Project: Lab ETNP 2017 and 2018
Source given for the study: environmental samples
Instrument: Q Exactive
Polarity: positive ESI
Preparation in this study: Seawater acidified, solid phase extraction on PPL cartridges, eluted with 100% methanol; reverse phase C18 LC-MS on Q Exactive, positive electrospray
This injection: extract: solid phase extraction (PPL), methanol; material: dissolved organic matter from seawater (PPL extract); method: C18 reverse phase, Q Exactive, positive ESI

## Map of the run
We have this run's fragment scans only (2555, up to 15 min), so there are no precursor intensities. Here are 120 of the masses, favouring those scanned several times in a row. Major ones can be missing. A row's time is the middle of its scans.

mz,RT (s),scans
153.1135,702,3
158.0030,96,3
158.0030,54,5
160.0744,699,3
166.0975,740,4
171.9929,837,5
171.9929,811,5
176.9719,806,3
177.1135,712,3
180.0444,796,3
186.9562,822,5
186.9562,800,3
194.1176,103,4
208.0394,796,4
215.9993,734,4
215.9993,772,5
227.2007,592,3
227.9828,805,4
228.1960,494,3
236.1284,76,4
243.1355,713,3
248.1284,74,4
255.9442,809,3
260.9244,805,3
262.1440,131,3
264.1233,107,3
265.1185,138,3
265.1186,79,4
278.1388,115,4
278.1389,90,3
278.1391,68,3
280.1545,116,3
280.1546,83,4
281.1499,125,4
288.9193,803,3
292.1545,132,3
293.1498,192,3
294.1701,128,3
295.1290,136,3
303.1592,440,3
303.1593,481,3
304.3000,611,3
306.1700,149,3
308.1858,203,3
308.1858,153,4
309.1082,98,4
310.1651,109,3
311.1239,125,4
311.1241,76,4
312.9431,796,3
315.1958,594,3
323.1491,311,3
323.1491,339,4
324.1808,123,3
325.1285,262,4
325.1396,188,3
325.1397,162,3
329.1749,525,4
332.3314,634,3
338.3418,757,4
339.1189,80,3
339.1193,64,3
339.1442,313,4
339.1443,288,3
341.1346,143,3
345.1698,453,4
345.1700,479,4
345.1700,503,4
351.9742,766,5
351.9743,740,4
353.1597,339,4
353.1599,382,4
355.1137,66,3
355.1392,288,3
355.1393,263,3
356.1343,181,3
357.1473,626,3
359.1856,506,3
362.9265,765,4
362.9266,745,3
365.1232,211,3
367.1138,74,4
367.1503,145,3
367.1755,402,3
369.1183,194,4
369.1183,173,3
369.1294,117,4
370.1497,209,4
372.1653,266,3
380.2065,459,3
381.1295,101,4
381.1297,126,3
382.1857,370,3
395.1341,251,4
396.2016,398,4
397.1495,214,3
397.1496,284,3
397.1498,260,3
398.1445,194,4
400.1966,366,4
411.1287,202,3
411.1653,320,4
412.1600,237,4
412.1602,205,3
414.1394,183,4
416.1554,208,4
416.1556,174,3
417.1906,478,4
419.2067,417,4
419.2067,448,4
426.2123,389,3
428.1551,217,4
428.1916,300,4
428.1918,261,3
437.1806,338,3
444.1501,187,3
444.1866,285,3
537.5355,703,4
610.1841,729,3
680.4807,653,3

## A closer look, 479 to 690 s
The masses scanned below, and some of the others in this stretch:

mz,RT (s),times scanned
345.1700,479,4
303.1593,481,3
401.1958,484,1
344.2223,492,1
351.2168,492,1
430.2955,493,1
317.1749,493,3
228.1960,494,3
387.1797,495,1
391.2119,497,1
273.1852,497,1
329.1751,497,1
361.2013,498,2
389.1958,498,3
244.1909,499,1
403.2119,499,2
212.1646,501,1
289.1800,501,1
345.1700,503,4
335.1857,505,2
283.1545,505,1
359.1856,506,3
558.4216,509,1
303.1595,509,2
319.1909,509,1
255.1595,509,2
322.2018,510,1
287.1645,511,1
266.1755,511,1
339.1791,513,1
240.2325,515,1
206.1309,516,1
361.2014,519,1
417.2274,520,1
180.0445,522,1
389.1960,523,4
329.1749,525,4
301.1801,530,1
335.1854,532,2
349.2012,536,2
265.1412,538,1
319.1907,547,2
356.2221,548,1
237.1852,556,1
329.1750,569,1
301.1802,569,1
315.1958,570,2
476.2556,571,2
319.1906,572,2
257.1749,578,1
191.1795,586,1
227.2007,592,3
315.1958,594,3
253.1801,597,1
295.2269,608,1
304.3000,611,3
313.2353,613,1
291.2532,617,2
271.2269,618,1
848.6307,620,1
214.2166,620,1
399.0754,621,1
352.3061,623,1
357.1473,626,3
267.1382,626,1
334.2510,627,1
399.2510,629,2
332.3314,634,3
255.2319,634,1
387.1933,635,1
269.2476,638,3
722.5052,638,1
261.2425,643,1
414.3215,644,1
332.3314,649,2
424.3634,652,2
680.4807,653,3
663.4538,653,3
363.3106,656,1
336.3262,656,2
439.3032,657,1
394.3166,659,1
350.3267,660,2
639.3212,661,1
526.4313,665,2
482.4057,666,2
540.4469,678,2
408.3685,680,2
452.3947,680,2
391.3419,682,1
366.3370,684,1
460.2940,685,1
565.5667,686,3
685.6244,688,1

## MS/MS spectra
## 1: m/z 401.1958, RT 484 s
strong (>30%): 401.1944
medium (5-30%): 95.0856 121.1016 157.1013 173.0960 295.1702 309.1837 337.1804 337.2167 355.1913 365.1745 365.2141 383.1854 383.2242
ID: The ion is C23H29O6+.
Peak assignments: 95.0856 C7H11+; 121.1016 C9H13+; 157.1013 C12H13+; 173.0960 C12H13O+; 295.1702 C20H23O2+; 337.1804 C22H25O3+ (loss of CH2O2 + H2O); 355.1913 C22H27O4+ (loss of CH2O2); 365.1745 C23H25O4+ (loss of 2 H2O); 383.1854 C23H27O5+ (loss of H2O); 401.1944 precursor

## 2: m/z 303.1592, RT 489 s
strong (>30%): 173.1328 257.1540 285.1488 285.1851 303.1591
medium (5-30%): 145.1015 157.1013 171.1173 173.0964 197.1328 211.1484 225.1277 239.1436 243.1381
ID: The ion is C18H23O4+.
Peak assignments: 145.1015 C11H13+; 157.1013 C12H13+; 171.1173 C13H15+; 173.0964 C12H13O+; 173.1328 C13H17+; 197.1328 C15H17+; 211.1484 C16H19+ (loss of C2H4O4); 225.1277 C16H17O+ (loss of C2H6O3); 239.1436 C17H19O+ (loss of CH2O2 + H2O); 243.1381 C16H19O2+ (loss of C2H4O2); 257.1540 C17H21O2+ (loss of CH2O2); 285.1488 C18H21O3+ (loss of H2O); 303.1591 precursor

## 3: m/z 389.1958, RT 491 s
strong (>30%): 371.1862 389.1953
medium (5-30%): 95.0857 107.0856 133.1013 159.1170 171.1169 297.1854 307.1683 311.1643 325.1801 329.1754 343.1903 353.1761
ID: The ion is C22H29O6+.
Peak assignments: 95.0857 C7H11+; 107.0856 C8H11+; 133.1013 C10H13+; 159.1170 C12H15+; 171.1169 C13H15+; 297.1854 C20H25O2+ (loss of C2H4O4); 311.1643 C20H23O3+ (loss of C2H6O3); 325.1801 C21H25O3+ (loss of CH2O2 + H2O); 329.1754 C20H25O4+ (loss of C2H4O2); 343.1903 C21H27O4+ (loss of CH2O2); 353.1761 C22H25O4+ (loss of 2 H2O); 371.1862 C22H27O5+ (loss of H2O); 389.1953 precursor

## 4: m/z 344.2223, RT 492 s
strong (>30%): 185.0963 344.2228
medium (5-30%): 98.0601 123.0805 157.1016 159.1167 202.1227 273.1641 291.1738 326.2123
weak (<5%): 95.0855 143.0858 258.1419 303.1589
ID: The ion is C21H30NO3+.
Peak assignments: 95.0855 C7H11+; 98.0601 C5H8NO+; 123.0805 C8H11O+; 157.1016 C12H13+; 159.1167 C12H15+; 185.0963 C13H13O+; 202.1227 C13H16NO+; 273.1641 C21H21+; 291.1738 C21H23O+ (loss of 2 H2O + NH3); 326.2123 C21H28NO2+ (loss of H2O); 344.2228 precursor

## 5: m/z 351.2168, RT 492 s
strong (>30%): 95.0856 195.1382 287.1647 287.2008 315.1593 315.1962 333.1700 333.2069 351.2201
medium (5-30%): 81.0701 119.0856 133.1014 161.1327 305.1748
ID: The ion is C20H31O5+.
Peak assignments: 81.0701 C6H9+; 95.0856 C7H11+; 119.0856 C9H11+; 133.1014 C10H13+; 161.1327 C12H17+; 195.1382 C12H19O2+; 287.1647 C18H23O3+; 287.2008 C19H27O2+ (loss of CH2O2 + H2O); 305.1748 C18H25O4+ (loss of C2H6O); 315.1962 C20H27O3+ (loss of 2 H2O); 333.2069 C20H29O4+ (loss of H2O); 351.2201 precursor

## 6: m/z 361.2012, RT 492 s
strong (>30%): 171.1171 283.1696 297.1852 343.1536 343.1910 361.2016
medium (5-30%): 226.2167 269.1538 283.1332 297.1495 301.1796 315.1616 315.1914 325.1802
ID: The ion is C21H29O5+.
Peak assignments: 171.1171 C13H15+; 269.1538 C18H21O2+ (loss of C3H8O3); 283.1332 C18H19O3+; 283.1696 C19H23O2+ (loss of C2H6O3); 297.1495 C19H21O3+; 297.1852 C20H25O2+ (loss of CH2O2 + H2O); 301.1796 C19H25O3+ (loss of C2H4O2); 325.1802 C21H25O3+ (loss of 2 H2O); 343.1910 C21H27O4+ (loss of H2O); 361.2016 precursor

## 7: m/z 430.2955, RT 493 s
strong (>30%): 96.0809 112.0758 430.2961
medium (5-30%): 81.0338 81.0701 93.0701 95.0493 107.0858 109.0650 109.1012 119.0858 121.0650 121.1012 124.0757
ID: The ion is C26H40NO4+.
Peak assignments: 81.0338 C5H5O+; 81.0701 C6H9+; 93.0701 C7H9+; 95.0493 C6H7O+; 96.0809 C6H10N+; 107.0858 C8H11+; 109.0650 C7H9O+; 109.1012 C8H13+; 112.0758 C6H10NO+; 119.0858 C9H11+; 121.0650 C8H9O+; 121.1012 C9H13+; 124.0757 C7H10NO+; 430.2961 precursor

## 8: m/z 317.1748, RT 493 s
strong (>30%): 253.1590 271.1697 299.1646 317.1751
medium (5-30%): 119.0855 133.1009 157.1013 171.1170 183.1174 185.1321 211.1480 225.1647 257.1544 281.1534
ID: The ion is C19H25O4+.
Peak assignments: 119.0855 C9H11+; 133.1009 C10H13+; 157.1013 C12H13+; 171.1170 C13H15+; 183.1174 C14H15+; 185.1321 C14H17+; 211.1480 C16H19+; 225.1647 C17H21+ (loss of C2H4O4); 253.1590 C18H21O+ (loss of CH2O2 + H2O); 257.1544 C17H21O2+ (loss of C2H4O2); 271.1697 C18H23O2+ (loss of CH2O2); 281.1534 C19H21O2+ (loss of 2 H2O); 299.1646 C19H23O3+ (loss of H2O); 317.1751 precursor

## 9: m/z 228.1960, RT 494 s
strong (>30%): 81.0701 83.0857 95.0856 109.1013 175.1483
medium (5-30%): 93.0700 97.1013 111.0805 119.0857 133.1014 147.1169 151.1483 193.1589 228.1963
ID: The ion is C13H26NO2+. Class: Fatty Acyls.
Peak assignments: 81.0701 C6H9+; 83.0857 C6H11+; 93.0700 C7H9+; 95.0856 C7H11+; 97.1013 C7H13+; 109.1013 C8H13+; 111.0805 C7H11O+; 119.0857 C9H11+; 133.1014 C10H13+; 147.1169 C11H15+; 151.1483 C11H19+ (loss of C2H7NO2); 175.1483 C13H19+ (loss of 2 H2O + NH3); 193.1589 C13H21O+ (loss of H2O + NH3); 228.1963 precursor

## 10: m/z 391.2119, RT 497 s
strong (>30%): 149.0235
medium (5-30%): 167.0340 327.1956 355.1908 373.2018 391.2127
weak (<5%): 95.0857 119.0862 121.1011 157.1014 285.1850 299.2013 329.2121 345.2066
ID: The ion is C22H31O6+.
Peak assignments: 149.0235 C8H5O3+; 167.0340 C8H7O4+; 327.1956 C21H27O3+ (loss of CH2O2 + H2O); 345.2066 C21H29O4+ (loss of CH2O2); 355.1908 C22H27O4+ (loss of 2 H2O); 373.2018 C22H29O5+ (loss of H2O); 391.2127 precursor

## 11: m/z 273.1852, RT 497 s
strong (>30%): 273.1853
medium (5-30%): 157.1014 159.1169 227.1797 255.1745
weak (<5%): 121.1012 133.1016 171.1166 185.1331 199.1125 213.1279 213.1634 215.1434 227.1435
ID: The ion is C18H25O2+.
Peak assignments: 121.1012 C9H13+; 133.1016 C10H13+; 157.1014 C12H13+; 159.1169 C12H15+; 171.1166 C13H15+; 185.1331 C14H17+ (loss of C4H8O2); 199.1125 C14H15O+ (loss of C4H10O); 213.1279 C15H17O+ (loss of C3H8O); 213.1634 C16H21+ (loss of C2H4O2); 215.1434 C15H19O+ (loss of C3H6O); 227.1435 C16H19O+ (loss of C2H6O); 227.1797 C17H23+ (loss of CH2O2); 255.1745 C18H23O+ (loss of H2O); 273.1853 precursor

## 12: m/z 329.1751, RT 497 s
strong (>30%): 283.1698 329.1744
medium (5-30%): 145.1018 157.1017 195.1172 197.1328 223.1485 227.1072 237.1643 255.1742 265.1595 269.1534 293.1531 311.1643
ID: The ion is C20H25O4+.
Peak assignments: 145.1018 C11H13+; 157.1017 C12H13+; 195.1172 C15H15+; 197.1328 C15H17+; 223.1485 C17H19+; 227.1072 C15H15O2+; 237.1643 C18H21+ (loss of C2H4O4); 255.1742 C18H23O+ (loss of C2H2O3); 265.1595 C19H21O+ (loss of CH2O2 + H2O); 269.1534 C18H21O2+ (loss of C2H4O2); 283.1698 C19H23O2+ (loss of CH2O2); 293.1531 C20H21O2+ (loss of 2 H2O); 311.1643 C20H23O3+ (loss of H2O); 329.1744 precursor

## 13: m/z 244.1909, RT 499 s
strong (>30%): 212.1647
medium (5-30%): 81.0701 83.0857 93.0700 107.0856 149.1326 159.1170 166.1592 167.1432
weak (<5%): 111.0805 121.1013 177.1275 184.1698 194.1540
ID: Ion C13H26NO3+, likely [M+H]+ of C13H25NO3; structure open.
Peak assignments: 81.0701 C6H9+; 83.0857 C6H11+; 93.0700 C7H9+; 107.0856 C8H11+; 121.1013 C9H13+; 149.1326 C11H17+; 159.1170 C12H15+; 166.1592 C11H20N+ (loss of C2H6O3); 167.1432 C11H19O+ (loss of C2H7NO2); 177.1275 C12H17O+; 184.1698 C11H22NO+ (loss of C2H4O2); 194.1540 C12H20NO+; 212.1647 C12H22NO2+ (loss of CH4O)

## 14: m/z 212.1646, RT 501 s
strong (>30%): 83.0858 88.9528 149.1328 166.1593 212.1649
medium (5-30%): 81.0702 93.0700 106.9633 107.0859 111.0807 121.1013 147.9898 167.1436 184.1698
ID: The ion is C12H22NO2+.
Structure candidates, most likely first: 16% azacyclotridecane-2,13-dione, O=C1CCCCCCCCCCC(=O)N1 as [M+H]+; 9% 12-amino-12-oxododecanoic acid, NC(=O)CCCCCCCCCCC(=O)O as [M+H-H2O]+ (in silico); 75% none of these
Peak assignments: 81.0702 C6H9+; 83.0858 C6H11+; 93.0700 C7H9+; 107.0859 C8H11+; 111.0807 C7H11O+; 121.1013 C9H13+ (loss of C3H9NO2); 149.1328 C11H17+ (loss of CH5NO2); 166.1593 C11H20N+ (loss of CH2O2); 167.1436 C11H19O+ (loss of CH3NO); 184.1698 C11H22NO+ (loss of CO); 212.1649 precursor

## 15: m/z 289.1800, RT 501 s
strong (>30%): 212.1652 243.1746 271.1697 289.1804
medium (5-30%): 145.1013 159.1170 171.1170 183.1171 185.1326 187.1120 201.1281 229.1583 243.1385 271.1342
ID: The ion is C18H25O3+.
Peak assignments: 145.1013 C11H13+; 159.1170 C12H15+; 171.1170 C13H15+; 183.1171 C14H15+; 185.1326 C14H17+; 187.1120 C13H15O+; 201.1281 C14H17O+ (loss of C4H8O2); 229.1583 C16H21O+ (loss of C2H4O2); 243.1385 C16H19O2+ (loss of C2H6O); 243.1746 C17H23O+ (loss of CH2O2); 271.1697 C18H23O2+ (loss of H2O); 289.1804 precursor

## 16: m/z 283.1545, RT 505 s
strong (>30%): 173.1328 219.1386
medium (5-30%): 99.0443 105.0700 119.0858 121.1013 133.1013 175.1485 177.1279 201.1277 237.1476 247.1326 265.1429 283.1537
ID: The ion is C15H23O5+.
Peak assignments: 99.0443 C5H7O2+; 105.0700 C8H9+; 119.0858 C9H11+; 121.1013 C9H13+; 133.1013 C10H13+; 173.1328 C13H17+; 175.1485 C13H19+; 177.1279 C12H17O+; 201.1277 C14H17O+; 219.1386 C14H19O2+ (loss of CH2O2 + H2O); 247.1326 C15H19O3+ (loss of 2 H2O); 265.1429 C15H21O4+ (loss of H2O); 283.1537 precursor

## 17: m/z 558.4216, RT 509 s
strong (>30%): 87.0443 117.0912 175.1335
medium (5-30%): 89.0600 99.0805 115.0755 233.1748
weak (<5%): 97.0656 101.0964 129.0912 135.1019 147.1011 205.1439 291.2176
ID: Ion C27H60NO10+, likely [M+NH4]+ of C27H56O10; structure open.
Structure candidates for C27H56O10 [M+NH4]+, most likely first: 17% PPG (9), CC(O)COC(C)COC(C)COC(C)COC(C)COC(C)COC(C)COC(C)COC(C)CO; 83% none of these
Peak assignments: 87.0443 C4H7O2+; 89.0600 C4H9O2+; 99.0805 C6H11O+; 101.0964 C6H13O+; 115.0755 C6H11O2+; 117.0912 C6H13O2+; 175.1335 C9H19O3+; 233.1748 C12H25O4+; 291.2176 C15H31O5+

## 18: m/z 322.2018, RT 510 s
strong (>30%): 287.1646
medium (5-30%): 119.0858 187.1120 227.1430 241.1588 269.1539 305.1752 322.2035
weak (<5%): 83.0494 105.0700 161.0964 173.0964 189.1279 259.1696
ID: Level 3: related to the [M+NH4]+ ion of Psilostachyin B, C=C1C(=O)OC2C1CCC(C)=C1CCC(=O)OC12C, with +C3H6 (+42.0470 Da). 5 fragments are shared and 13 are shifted. Formula C18H24O4, [M+NH4]+. Treat the relationship as a lead only.
Peak assignments: 105.0700 C8H9+; 119.0858 C9H11+; 161.0964 C11H13O+; 187.1120 C13H15O+; 189.1279 C13H17O+; 227.1430 C16H19O+; 241.1588 C17H21O+; 259.1696 C17H23O2+ (loss of CH5NO2); 269.1539 C18H21O2+ (loss of 2 H2O + NH3); 287.1646 C18H23O3+ (loss of H2O + NH3); 305.1752 C18H25O4+ (loss of NH3); 322.2035 precursor

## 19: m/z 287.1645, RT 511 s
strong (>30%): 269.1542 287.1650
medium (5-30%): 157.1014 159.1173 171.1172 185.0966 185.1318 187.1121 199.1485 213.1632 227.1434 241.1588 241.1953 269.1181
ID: The ion is C18H23O3+.
Peak assignments: 157.1014 C12H13+; 159.1173 C12H15+; 171.1172 C13H15+; 185.0966 C13H13O+; 185.1318 C14H17+; 187.1121 C13H15O+; 199.1485 C15H19+ (loss of C3H4O3); 213.1632 C16H21+ (loss of C2H2O3); 227.1434 C16H19O+ (loss of C2H4O2); 241.1588 C17H21O+ (loss of CH2O2); 269.1542 C18H21O2+ (loss of H2O); 287.1650 precursor

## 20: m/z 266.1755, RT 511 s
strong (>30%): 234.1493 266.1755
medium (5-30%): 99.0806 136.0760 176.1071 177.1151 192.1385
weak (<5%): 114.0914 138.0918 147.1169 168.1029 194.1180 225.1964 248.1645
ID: The ion is C15H24NO3+.
Peak assignments: 99.0806 C6H11O+; 136.0760 C8H10NO+; 176.1071 C11H14NO+ (loss of C4H10O2); 192.1385 C12H18NO+ (loss of C3H6O2); 234.1493 C14H20NO2+ (loss of CH4O); 266.1755 precursor

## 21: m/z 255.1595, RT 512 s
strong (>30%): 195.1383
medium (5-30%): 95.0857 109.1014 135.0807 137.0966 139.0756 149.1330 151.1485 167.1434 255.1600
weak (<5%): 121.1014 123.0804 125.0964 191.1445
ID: The ion is C14H23O4+.
Peak assignments: 95.0857 C7H11+; 109.1014 C8H13+; 121.1014 C9H13+; 123.0804 C8H11O+; 125.0964 C8H13O+; 135.0807 C9H11O+; 137.0966 C9H13O+; 139.0756 C8H11O2+; 149.1330 C11H17+; 151.1485 C11H19+; 167.1434 C11H19O+ (loss of C3H4O3); 195.1383 C12H19O2+ (loss of C2H4O2); 255.1600 precursor

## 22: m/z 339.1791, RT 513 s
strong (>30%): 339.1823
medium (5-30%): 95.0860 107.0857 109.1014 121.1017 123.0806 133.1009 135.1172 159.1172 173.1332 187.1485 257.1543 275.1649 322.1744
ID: The ion is C18H27O6+. This ion alone may not settle the call.
Peak assignments: 95.0860 C7H11+; 107.0857 C8H11+; 109.1014 C8H13+; 121.1017 C9H13+; 123.0806 C8H11O+; 133.1009 C10H13+; 135.1172 C10H15+; 159.1172 C12H15+; 173.1332 C13H17+; 187.1485 C14H19+; 257.1543 C17H21O2+; 275.1649 C17H23O3+ (loss of CH2O2 + H2O); 339.1823 precursor

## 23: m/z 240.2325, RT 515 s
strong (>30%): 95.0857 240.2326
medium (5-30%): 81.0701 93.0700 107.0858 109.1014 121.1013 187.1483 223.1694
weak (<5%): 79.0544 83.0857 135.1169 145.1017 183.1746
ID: The ion is C15H30NO+.
Peak assignments: 79.0544 C6H7+; 81.0701 C6H9+; 83.0857 C6H11+; 93.0700 C7H9+; 95.0857 C7H11+; 107.0858 C8H11+; 109.1014 C8H13+; 121.1013 C9H13+; 183.1746 C12H23O+ (loss of C3H7N); 240.2326 precursor

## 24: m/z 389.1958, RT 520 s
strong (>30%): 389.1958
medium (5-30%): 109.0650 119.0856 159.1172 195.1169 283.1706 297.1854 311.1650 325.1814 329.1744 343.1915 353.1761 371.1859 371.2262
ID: Ion C22H29O6+, likely [M+H]+ of C22H28O6; structure open.
Structure candidates for C22H28O6 [M+H]+, most likely first: 45% Quassin, COC1=CC(C)C2CC3OC(=O)CC4C(C)=C(OC)C(=O)C(C2(C)C1=O)C34C; 7% COC1=CC(C)C2CC3OC(=O)C=C4C(C)C5OCOC5C(C43C)C2(C)C1=O; 48% none of these
Peak assignments: 109.0650 C7H9O+; 119.0856 C9H11+; 159.1172 C12H15+; 195.1169 C15H15+; 297.1854 C20H25O2+ (loss of C2H4O4); 311.1650 C20H23O3+ (loss of C2H6O3); 329.1744 C20H25O4+ (loss of C2H4O2); 343.1915 C21H27O4+ (loss of CH2O2); 353.1761 C22H25O4+ (loss of 2 H2O); 371.1859 C22H27O5+ (loss of H2O); 389.1958 precursor

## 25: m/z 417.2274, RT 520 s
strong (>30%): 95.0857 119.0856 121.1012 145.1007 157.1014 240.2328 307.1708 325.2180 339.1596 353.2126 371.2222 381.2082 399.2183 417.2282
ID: Ion C24H33O6+, likely [M+H]+ of C24H32O6; structure open.
Structure candidates for C24H32O6 [M+H]+, most likely first: 26% Asperterpene F, C=C1CC2C3(C)CCC(=O)C(C)(C)C3C(=O)C(O)C2(C)C2C(=O)OC(C)C(=O)C12C; 19% Okilactomycin, C=C1C(=O)C2(C)C(=O)OC34CC(C)C(C(=O)O)=CC3CCCC(C)CC(C)C1OC24; 9% Atranone C, CC1=CCC2=C(C(C)C)CC(=O)OC2(C)CCC(C)=C2OC(=O)C3C2C1OC3(C)O; 4% Peniscmeroterpenoid E, C=C(C)C1=CCC2(C)C3C(=O)OC4OC(C)C(=O)C(C)(CC2C1(C)CCC(=O)O)C43; 42% none of these
Peak assignments: 95.0857 C7H11+; 119.0856 C9H11+; 121.1012 C9H13+; 145.1007 C11H13+; 157.1014 C12H13+; 339.1596 C21H23O4+; 353.2126 C23H29O3+ (loss of CH2O2 + H2O); 371.2222 C23H31O4+ (loss of CH2O2); 399.2183 C24H31O5+ (loss of H2O); 417.2282 precursor

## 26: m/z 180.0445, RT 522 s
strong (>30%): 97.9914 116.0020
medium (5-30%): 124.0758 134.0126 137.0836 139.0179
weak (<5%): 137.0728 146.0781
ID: Likely calcium adduct ion: CaC6H10N3O+.

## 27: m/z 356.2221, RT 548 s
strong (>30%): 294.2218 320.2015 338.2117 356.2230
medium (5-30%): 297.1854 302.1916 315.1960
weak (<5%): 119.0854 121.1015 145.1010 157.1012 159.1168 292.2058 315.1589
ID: The ion is C22H30NO3+.
Peak assignments: 119.0854 C9H11+; 121.1015 C9H13+; 145.1010 C11H13+; 157.1012 C12H13+; 159.1168 C12H15+; 292.2058 C21H26N+ (loss of CH2O2 + H2O); 294.2218 C21H28N+ (loss of CH2O3); 297.1854 C20H25O2+ (loss of C2H5NO); 302.1916 C22H24N+ (loss of 3 H2O); 315.1960 C20H27O3+ (loss of C2H3N); 320.2015 C22H26NO+ (loss of 2 H2O); 338.2117 C22H28NO2+ (loss of H2O); 356.2230 precursor

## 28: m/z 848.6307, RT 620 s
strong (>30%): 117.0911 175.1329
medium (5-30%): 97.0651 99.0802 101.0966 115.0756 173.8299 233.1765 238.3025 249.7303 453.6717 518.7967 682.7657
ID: [M+NH4]+ of C42H86O15, probably CC(O)COC(C)COC(C)COC(C)COC(C)COC(C)COC(C)COC(C)COC(C)COC(C)COC(C)COC(C)COC(C)COC(C)CO.
Structure candidates for C42H86O15 [M+NH4]+, most likely first: 77% CC(O)COC(C)COC(C)COC(C)COC(C)COC(C)COC(C)COC(C)COC(C)COC(C)COC(C)COC(C)COC(C)COC(C)CO; 23% none of these
Peak assignments: 97.0651 C6H9O+; 99.0802 C6H11O+; 101.0966 C6H13O+; 115.0756 C6H11O2+; 117.0911 C6H13O2+; 175.1329 C9H19O3+

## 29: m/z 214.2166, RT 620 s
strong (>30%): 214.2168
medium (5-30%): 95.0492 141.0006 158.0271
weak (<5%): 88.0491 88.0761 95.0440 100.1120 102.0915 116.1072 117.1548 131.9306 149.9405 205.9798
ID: Ion C13H28NO+, likely [M+H]+ of C13H27NO; structure open.

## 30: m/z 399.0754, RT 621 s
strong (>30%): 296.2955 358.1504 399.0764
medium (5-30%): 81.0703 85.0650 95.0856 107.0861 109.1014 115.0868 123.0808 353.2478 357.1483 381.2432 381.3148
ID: Small ions: 123.0808 C8H11O+, 115.0868 C5H11N2O+, 109.1014 C8H13+, 107.0861 C8H11+, 95.0856 C7H11+, 85.0650 C5H9O+, 81.0703 C6H9+. No confident formula. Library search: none.

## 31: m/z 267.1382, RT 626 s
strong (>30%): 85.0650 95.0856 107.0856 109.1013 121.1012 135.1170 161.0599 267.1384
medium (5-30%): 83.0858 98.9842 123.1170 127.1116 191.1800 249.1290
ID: The ion is C18H19O2+.
Peak assignments: 83.0858 C6H11+; 85.0650 C5H9O+; 95.0856 C7H11+; 107.0856 C8H11+; 109.1013 C8H13+; 121.1012 C9H13+; 135.1170 C10H15+; 161.0599 C10H9O2+; 267.1384 precursor

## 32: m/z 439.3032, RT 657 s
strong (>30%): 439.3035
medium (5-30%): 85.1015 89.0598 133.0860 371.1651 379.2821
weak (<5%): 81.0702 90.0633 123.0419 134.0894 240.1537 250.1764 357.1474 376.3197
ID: Ion C23H44NaO6+, likely [M+Na]+ of C23H44O6; structure open.
Peak assignments: 81.0702 C6H9+; 85.1015 C6H13+; 123.0419 C5H8NaO2+; 379.2821 C21H40NaO4+ (loss of C2H4O2); 439.3035 precursor

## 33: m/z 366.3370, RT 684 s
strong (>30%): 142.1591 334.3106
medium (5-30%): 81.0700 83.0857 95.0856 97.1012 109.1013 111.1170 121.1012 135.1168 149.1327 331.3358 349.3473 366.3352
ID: The ion is C23H44NO2+.
Peak assignments: 81.0700 C6H9+; 83.0857 C6H11+; 95.0856 C7H11+; 97.1012 C7H13+; 109.1013 C8H13+; 111.1170 C8H15+; 121.1012 C9H13+; 135.1168 C10H15+; 142.1591 C9H20N+; 149.1327 C11H17+; 334.3106 C22H40NO+ (loss of CH4O); 366.3352 precursor

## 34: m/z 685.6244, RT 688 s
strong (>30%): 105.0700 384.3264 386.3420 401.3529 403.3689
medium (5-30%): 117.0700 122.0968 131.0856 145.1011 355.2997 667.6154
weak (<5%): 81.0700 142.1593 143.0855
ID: Ion formula probably C44H81N2O3+.
Peak assignments: 105.0700 C8H9+; 117.0700 C9H9+; 122.0968 C8H12N+; 131.0856 C10H11+; 145.1011 C11H13+; 355.2997 C25H39O+; 384.3264 C26H42NO+; 386.3420 C26H44NO+; 401.3529 C26H45N2O+; 403.3689 C26H47N2O+; 667.6154 C44H79N2O2+ (loss of H2O)

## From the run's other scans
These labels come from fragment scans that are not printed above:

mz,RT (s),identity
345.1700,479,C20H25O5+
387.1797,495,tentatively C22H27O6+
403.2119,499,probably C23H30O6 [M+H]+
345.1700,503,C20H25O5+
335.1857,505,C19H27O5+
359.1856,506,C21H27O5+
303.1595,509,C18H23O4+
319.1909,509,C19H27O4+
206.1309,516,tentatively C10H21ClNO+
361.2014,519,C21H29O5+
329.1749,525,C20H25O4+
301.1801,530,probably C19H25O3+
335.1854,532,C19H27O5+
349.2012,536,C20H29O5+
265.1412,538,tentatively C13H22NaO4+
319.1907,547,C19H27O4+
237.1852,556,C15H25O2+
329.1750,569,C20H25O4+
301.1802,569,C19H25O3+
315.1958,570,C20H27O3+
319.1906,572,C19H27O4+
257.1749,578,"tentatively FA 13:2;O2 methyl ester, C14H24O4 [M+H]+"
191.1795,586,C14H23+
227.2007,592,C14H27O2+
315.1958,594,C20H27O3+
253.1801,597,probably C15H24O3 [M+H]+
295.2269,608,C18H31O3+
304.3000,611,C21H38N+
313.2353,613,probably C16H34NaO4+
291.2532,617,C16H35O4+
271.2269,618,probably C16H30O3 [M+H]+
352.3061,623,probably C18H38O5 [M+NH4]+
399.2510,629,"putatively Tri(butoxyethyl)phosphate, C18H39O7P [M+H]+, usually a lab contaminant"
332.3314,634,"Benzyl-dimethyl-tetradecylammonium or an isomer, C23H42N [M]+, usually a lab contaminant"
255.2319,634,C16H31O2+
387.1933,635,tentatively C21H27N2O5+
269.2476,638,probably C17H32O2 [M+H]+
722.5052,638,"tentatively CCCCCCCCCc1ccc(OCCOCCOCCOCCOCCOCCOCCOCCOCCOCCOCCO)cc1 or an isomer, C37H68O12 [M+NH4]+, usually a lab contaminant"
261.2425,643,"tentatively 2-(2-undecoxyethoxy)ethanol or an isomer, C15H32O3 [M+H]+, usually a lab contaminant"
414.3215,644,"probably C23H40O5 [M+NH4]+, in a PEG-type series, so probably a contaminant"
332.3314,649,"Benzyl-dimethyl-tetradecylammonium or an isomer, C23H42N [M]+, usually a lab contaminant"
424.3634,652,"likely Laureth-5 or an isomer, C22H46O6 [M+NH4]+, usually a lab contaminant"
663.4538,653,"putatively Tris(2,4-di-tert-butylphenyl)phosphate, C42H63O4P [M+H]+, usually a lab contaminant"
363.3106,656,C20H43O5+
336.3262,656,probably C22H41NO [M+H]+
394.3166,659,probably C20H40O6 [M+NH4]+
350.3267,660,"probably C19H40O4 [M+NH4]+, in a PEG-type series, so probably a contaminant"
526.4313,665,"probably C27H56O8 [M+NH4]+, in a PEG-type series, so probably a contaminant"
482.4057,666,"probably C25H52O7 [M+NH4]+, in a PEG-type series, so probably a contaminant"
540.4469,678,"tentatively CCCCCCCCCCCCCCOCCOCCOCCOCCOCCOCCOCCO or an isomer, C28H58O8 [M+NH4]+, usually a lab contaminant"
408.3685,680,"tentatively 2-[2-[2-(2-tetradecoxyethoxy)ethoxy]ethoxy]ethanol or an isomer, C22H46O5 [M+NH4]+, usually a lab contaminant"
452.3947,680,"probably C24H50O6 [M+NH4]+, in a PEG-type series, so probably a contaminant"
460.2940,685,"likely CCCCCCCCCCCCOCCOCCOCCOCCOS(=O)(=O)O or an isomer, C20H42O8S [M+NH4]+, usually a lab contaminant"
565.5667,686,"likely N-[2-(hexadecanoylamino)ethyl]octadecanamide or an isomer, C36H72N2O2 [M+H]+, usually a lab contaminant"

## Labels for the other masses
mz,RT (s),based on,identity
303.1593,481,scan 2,C18H23O4+
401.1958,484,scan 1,C23H29O6+
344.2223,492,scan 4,C21H30NO3+
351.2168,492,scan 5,C20H31O5+
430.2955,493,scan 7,C26H40NO4+
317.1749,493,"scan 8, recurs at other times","C19H25O4+ (perhaps background, or a peak's tail)"
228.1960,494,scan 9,C13H26NO2+
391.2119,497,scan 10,C22H31O6+
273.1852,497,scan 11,C18H25O2+
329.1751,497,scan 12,C20H25O4+
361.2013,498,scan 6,C21H29O5+
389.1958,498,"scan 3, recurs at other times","C22H29O6+ (perhaps background, or a peak's tail)"
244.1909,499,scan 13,probably C13H25NO3 [M+H]+
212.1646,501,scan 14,C12H22NO2+
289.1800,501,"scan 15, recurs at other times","C18H25O3+ (perhaps background, or a peak's tail)"
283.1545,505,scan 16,C15H23O5+
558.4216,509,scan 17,probably C27H56O10 [M+NH4]+
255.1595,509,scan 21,C14H23O4+
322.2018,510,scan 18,probably C18H24O4 [M+NH4]+
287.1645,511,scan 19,C18H23O3+
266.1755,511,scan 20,C15H24NO3+
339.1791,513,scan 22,probably C18H27O6+
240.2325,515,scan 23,C15H30NO+
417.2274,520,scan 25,probably C24H32O6 [M+H]+
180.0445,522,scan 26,probably a calcium adduct ion
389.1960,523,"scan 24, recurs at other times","probably C22H28O6 [M+H]+ (perhaps background, or a peak's tail)"
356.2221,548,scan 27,C22H30NO3+
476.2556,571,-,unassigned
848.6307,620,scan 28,"likely CC(O)COC(C)COC(C)COC(C)COC(C)COC(C)COC(C)COC(C)COC(C)COC(C)COC(C)COC(C)COC(C)COC(C)CO, C42H86O15 [M+NH4]+, usually a lab contaminant"
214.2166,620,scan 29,probably C13H27NO [M+H]+
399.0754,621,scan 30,unassigned
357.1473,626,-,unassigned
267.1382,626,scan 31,C18H19O2+
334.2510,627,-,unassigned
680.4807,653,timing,"probably [M+NH4]+ of the molecule that gives 663.4538 (putatively Tris(2,4-di-tert-butylphenyl)phosphate), usually a lab contaminant"
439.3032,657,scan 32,probably C23H44O6 [M+Na]+
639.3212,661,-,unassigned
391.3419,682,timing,"probably [M+H]+ of the molecule that gives 408.3685 (C22H46O5), usually a lab contaminant"
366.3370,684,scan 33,C23H44NO2+
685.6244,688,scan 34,tentatively C44H81N2O3+

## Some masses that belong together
- At 653 s, 2 masses probably come from one molecule, putatively Tris(2,4-di-tert-butylphenyl)phosphate (C42H63O4P), usually a lab contaminant: 663.4538 [M+H]+ and 680.4807 [M+NH4]+.
- At 680 s, 2 masses probably come from one molecule, tentatively 2-[2-[2-(2-tetradecoxyethoxy)ethoxy]ethoxy]ethanol or an isomer (C22H46O5), usually a lab contaminant: 408.3685 [M+NH4]+ and 391.3419 [M+H]+.